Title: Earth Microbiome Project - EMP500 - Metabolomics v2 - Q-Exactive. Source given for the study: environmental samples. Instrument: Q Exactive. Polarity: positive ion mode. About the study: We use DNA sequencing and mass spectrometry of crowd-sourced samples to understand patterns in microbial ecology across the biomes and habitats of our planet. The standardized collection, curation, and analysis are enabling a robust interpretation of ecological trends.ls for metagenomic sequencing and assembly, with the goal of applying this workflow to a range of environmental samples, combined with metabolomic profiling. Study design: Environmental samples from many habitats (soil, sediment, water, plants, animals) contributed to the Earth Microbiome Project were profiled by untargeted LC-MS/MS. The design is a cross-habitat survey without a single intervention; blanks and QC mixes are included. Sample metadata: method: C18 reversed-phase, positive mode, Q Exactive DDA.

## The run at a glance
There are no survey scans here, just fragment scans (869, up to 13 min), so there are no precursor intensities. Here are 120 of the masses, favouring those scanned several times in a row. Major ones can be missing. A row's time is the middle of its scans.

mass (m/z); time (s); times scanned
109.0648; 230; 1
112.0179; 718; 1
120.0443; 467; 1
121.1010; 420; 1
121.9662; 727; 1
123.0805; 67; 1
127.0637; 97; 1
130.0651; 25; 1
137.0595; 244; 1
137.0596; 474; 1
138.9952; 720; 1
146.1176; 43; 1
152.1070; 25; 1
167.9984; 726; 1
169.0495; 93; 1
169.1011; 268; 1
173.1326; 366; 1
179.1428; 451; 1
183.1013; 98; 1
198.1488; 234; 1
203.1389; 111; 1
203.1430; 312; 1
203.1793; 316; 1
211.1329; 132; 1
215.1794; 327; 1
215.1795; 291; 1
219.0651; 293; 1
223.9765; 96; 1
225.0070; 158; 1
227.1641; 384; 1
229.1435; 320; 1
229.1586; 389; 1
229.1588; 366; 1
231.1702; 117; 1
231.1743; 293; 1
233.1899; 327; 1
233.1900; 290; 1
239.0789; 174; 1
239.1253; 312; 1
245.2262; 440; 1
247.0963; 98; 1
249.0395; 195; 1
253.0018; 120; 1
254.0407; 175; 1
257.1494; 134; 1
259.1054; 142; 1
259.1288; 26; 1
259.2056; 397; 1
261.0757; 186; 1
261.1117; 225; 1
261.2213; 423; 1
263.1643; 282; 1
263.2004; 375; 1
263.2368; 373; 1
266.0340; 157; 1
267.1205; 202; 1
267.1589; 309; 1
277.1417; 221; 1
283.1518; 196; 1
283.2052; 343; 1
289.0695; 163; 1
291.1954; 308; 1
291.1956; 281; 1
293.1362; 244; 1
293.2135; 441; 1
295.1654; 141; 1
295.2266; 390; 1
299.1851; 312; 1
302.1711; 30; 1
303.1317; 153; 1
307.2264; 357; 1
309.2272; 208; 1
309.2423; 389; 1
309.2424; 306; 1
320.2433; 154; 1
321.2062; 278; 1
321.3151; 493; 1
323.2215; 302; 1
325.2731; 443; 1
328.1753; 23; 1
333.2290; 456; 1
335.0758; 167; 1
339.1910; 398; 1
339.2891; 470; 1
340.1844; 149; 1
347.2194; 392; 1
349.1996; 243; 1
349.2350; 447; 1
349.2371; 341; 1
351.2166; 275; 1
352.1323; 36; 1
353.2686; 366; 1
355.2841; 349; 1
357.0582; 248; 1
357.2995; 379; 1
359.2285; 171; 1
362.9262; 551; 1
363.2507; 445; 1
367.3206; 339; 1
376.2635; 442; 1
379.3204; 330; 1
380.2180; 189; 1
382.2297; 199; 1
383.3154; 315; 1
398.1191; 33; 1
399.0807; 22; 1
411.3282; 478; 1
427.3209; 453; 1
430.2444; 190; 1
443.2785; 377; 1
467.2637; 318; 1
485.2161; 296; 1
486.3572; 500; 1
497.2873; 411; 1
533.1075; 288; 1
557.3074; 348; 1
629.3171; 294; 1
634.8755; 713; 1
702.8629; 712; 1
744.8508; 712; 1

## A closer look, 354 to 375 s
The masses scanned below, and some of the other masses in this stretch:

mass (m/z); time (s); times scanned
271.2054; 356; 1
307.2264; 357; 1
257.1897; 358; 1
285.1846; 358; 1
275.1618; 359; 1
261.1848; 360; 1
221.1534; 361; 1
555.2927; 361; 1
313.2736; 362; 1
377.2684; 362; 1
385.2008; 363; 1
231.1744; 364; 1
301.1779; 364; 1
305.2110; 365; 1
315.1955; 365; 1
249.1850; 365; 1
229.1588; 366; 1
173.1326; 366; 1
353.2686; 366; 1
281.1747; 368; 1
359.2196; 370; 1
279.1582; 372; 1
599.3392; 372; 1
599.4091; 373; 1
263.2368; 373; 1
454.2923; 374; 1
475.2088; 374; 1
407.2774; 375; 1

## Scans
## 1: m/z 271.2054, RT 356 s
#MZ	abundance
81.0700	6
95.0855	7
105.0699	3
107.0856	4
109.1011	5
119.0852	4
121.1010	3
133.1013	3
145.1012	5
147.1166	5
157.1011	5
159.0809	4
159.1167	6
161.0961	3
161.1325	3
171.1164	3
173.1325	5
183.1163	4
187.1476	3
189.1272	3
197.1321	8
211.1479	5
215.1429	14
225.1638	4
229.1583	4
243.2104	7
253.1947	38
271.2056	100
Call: Ion formula C19H27O+; adduct and structure open. Estimated probability 1.00.

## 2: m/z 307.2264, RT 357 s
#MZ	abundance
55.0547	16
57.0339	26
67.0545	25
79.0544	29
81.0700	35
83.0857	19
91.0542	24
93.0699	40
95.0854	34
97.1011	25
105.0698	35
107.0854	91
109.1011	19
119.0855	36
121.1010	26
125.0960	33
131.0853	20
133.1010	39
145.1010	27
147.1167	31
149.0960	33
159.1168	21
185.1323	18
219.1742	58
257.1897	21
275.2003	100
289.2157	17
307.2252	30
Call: Fragments: 275.2003 C18H27O2+, 219.1742 C15H23O+, 107.0854 C8H11+, 93.0699 C7H9+. Ion formula C19H31O3+; adduct and structure open. Estimated probability 1.00.

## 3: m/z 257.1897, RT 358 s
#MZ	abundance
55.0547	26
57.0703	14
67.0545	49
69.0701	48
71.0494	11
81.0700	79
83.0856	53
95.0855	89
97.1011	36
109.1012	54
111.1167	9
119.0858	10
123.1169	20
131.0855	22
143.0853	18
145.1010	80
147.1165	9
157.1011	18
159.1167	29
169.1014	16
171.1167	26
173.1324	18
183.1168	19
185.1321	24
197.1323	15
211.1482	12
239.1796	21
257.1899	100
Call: Ion formula C18H25O+; adduct and structure open. Estimated probability 1.00.

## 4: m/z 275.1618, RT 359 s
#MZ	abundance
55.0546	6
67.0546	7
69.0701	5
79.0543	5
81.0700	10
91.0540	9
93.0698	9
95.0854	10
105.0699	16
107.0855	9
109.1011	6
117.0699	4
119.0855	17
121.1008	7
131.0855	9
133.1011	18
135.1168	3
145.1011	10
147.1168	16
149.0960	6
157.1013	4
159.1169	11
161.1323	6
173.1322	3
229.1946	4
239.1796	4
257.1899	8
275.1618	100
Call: Ion formula probably C15H24NaO3+. This scan alone may not settle the call. Estimated probability 0.76.

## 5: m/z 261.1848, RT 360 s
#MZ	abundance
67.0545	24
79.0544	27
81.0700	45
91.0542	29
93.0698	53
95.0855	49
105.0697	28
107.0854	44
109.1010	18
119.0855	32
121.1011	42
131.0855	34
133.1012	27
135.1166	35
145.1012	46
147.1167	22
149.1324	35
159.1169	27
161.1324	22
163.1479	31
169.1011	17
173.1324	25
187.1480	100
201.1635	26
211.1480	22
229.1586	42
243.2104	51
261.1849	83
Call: Peaks explained: 187.1480 C14H19+, 145.1012 C11H13+, 107.0854 C8H11+, 95.0855 C7H11+, 93.0698 C7H9+, 81.0700 C6H9+. Ion formula C17H25O2+; adduct and structure open. Estimated probability 1.00.

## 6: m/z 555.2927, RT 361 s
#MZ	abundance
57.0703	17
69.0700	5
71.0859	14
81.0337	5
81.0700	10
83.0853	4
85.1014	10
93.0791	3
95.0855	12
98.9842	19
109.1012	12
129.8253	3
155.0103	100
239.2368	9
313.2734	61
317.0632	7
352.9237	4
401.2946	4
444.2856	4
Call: Assigned ions: 313.2734 C19H37O3+, 155.0103 C3H8O5P+, 98.9842 H4O4P+, 57.0703 C4H9+. Probably LPI 16:0, C25H49O12P, as [M+H-H2O]+. Estimated probability 0.82.

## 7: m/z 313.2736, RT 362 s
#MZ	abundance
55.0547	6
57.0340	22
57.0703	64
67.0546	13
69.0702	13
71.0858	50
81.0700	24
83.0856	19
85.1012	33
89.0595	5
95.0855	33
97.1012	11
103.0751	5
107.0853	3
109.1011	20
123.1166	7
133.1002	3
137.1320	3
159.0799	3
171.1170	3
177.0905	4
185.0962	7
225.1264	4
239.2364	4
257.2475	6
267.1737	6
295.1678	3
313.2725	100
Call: Ion formula C19H37O3+; adduct and structure open. Estimated probability 1.00.

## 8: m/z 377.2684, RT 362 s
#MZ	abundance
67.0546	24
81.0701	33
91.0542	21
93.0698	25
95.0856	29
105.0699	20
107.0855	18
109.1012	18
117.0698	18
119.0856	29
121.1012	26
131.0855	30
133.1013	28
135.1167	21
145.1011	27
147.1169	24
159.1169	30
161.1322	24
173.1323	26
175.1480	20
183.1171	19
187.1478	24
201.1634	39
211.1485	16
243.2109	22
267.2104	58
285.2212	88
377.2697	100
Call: Ion formula C23H37O4+; adduct and structure open. Estimated probability 1.00.

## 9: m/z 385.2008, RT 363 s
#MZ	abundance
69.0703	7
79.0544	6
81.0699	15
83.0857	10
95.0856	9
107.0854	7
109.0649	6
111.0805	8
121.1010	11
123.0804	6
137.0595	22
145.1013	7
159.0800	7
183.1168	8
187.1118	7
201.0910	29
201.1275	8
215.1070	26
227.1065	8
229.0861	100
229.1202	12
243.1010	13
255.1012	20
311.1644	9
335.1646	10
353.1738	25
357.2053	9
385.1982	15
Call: Ion formula probably C23H29O5+. Estimated probability 0.89.

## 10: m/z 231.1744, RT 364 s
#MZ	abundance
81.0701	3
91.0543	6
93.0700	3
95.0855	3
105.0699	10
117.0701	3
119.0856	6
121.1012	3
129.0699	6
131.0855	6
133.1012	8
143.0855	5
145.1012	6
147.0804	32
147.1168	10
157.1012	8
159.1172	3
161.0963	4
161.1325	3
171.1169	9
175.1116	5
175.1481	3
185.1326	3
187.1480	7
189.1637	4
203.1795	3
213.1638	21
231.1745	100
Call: Ion formula C16H23O+; adduct and structure open. Estimated probability 1.00.

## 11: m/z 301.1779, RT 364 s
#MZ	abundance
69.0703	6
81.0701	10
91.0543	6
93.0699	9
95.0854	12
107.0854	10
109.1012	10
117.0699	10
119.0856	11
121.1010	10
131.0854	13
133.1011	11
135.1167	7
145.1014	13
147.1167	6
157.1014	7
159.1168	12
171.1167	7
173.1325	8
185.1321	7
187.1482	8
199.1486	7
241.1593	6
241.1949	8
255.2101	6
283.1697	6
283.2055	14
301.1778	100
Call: Peaks explained: 159.1168 C12H15+, 145.1014 C11H13+, 131.0854 C10H11+, 95.0854 C7H11+. Ion formula probably C17H26NaO3+. Estimated probability 0.60.

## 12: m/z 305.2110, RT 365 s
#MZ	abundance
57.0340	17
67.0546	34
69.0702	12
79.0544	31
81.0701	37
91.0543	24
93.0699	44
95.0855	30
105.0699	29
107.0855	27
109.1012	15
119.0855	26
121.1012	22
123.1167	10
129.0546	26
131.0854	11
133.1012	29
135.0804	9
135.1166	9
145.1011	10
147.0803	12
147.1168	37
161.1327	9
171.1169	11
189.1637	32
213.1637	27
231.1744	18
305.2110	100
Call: Ion formula C19H29O3+; adduct and structure open. Estimated probability 1.00.

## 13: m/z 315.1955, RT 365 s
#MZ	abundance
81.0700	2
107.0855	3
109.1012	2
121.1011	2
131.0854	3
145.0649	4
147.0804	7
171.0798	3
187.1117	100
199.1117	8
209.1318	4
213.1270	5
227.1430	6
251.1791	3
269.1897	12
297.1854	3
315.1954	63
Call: Fragments: 269.1897 C19H25O+, 187.1117 C13H15O+. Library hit: 1,4a-dimethyl-9-oxo-7-propan-2-yl-3,4,10,10a-tetrahydro-2H-phenanthrene-1-carboxylic acid; C20H26O3; [M+H]+; C1C(=O)c2cc(C(C)C)ccc2C2(C)CCCC(C)(C(=O)O)C12. Stereochemistry is not determined.

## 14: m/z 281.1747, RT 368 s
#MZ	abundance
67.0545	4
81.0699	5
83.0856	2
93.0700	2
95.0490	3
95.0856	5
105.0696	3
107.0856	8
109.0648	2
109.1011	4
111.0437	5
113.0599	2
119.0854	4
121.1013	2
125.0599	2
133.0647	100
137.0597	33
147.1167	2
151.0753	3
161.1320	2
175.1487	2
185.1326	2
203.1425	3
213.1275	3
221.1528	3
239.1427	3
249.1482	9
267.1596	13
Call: Likely formula C16H24O4 ([M+H]+, ion C16H25O4+). Estimated probability 0.81.

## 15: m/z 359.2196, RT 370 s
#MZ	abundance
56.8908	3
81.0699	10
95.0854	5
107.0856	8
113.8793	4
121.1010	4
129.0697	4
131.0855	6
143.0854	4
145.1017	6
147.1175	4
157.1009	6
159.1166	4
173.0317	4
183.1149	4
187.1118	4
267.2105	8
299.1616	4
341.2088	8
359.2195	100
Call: Precursor loses H2O to 341.2088. Peaks explained: 341.2088 C20H30NaO3+, 81.0699 C6H9+. Ion formula probably C20H32NaO4+. Estimated probability 0.60.

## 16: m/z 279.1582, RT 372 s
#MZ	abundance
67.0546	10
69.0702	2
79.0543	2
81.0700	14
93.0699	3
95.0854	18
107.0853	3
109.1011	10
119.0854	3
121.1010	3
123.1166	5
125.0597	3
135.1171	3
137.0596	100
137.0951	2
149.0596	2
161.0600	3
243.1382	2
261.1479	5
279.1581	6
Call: Likely formula C16H22O4 ([M+H]+, ion C16H23O4+). Estimated probability 0.81.

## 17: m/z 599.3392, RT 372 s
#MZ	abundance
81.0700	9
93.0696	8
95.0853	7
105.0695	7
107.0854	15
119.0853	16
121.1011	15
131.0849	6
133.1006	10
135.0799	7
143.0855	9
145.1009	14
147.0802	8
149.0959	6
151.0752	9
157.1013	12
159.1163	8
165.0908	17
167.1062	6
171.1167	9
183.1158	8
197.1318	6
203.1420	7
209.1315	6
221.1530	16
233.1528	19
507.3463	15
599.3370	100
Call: Low-mass fragments fit 157.1013 C12H13+, 145.1009 C11H13+, 143.0855 C11H11+, 119.0853 C9H11+, 107.0854 C8H11+.

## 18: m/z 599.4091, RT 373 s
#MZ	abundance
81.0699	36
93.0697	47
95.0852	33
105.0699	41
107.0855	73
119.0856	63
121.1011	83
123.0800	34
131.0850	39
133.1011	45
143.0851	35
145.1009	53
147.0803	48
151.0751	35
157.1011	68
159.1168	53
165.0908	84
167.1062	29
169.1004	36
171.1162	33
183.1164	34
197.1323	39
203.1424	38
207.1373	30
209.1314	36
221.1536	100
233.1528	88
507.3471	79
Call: Ion formula C40H55O4+; adduct and structure open. Estimated probability 0.99.

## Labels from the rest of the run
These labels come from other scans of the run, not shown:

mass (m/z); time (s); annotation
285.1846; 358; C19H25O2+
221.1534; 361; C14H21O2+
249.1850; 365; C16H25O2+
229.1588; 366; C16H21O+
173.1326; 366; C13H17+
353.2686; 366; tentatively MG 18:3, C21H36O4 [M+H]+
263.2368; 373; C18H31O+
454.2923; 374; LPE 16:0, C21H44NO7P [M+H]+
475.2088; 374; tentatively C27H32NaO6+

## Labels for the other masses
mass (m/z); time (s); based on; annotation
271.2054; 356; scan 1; C19H27O+
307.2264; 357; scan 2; C19H31O3+
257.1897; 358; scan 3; C18H25O+
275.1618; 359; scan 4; tentatively C15H24NaO3+
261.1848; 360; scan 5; C17H25O2+
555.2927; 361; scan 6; likely LPI 16:0, C25H49O12P [M+H-H2O]+
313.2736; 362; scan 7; C19H37O3+
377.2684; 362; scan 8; C23H37O4+
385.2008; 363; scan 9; tentatively C23H29O5+
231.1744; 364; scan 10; C16H23O+
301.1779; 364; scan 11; tentatively C17H26NaO3+
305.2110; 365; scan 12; C19H29O3+
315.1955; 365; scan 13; putatively 1,4a-dimethyl-9-oxo-7-propan-2-yl-3,4,10,10a-tetrahydro-2H-phenanthrene-1-carboxylic acid, C20H26O3 [M+H]+
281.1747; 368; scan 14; probably C16H24O4 [M+H]+
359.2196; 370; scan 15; tentatively C20H32NaO4+
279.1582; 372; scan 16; probably C16H22O4 [M+H]+
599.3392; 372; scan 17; unlabelled
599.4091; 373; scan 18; C40H55O4+
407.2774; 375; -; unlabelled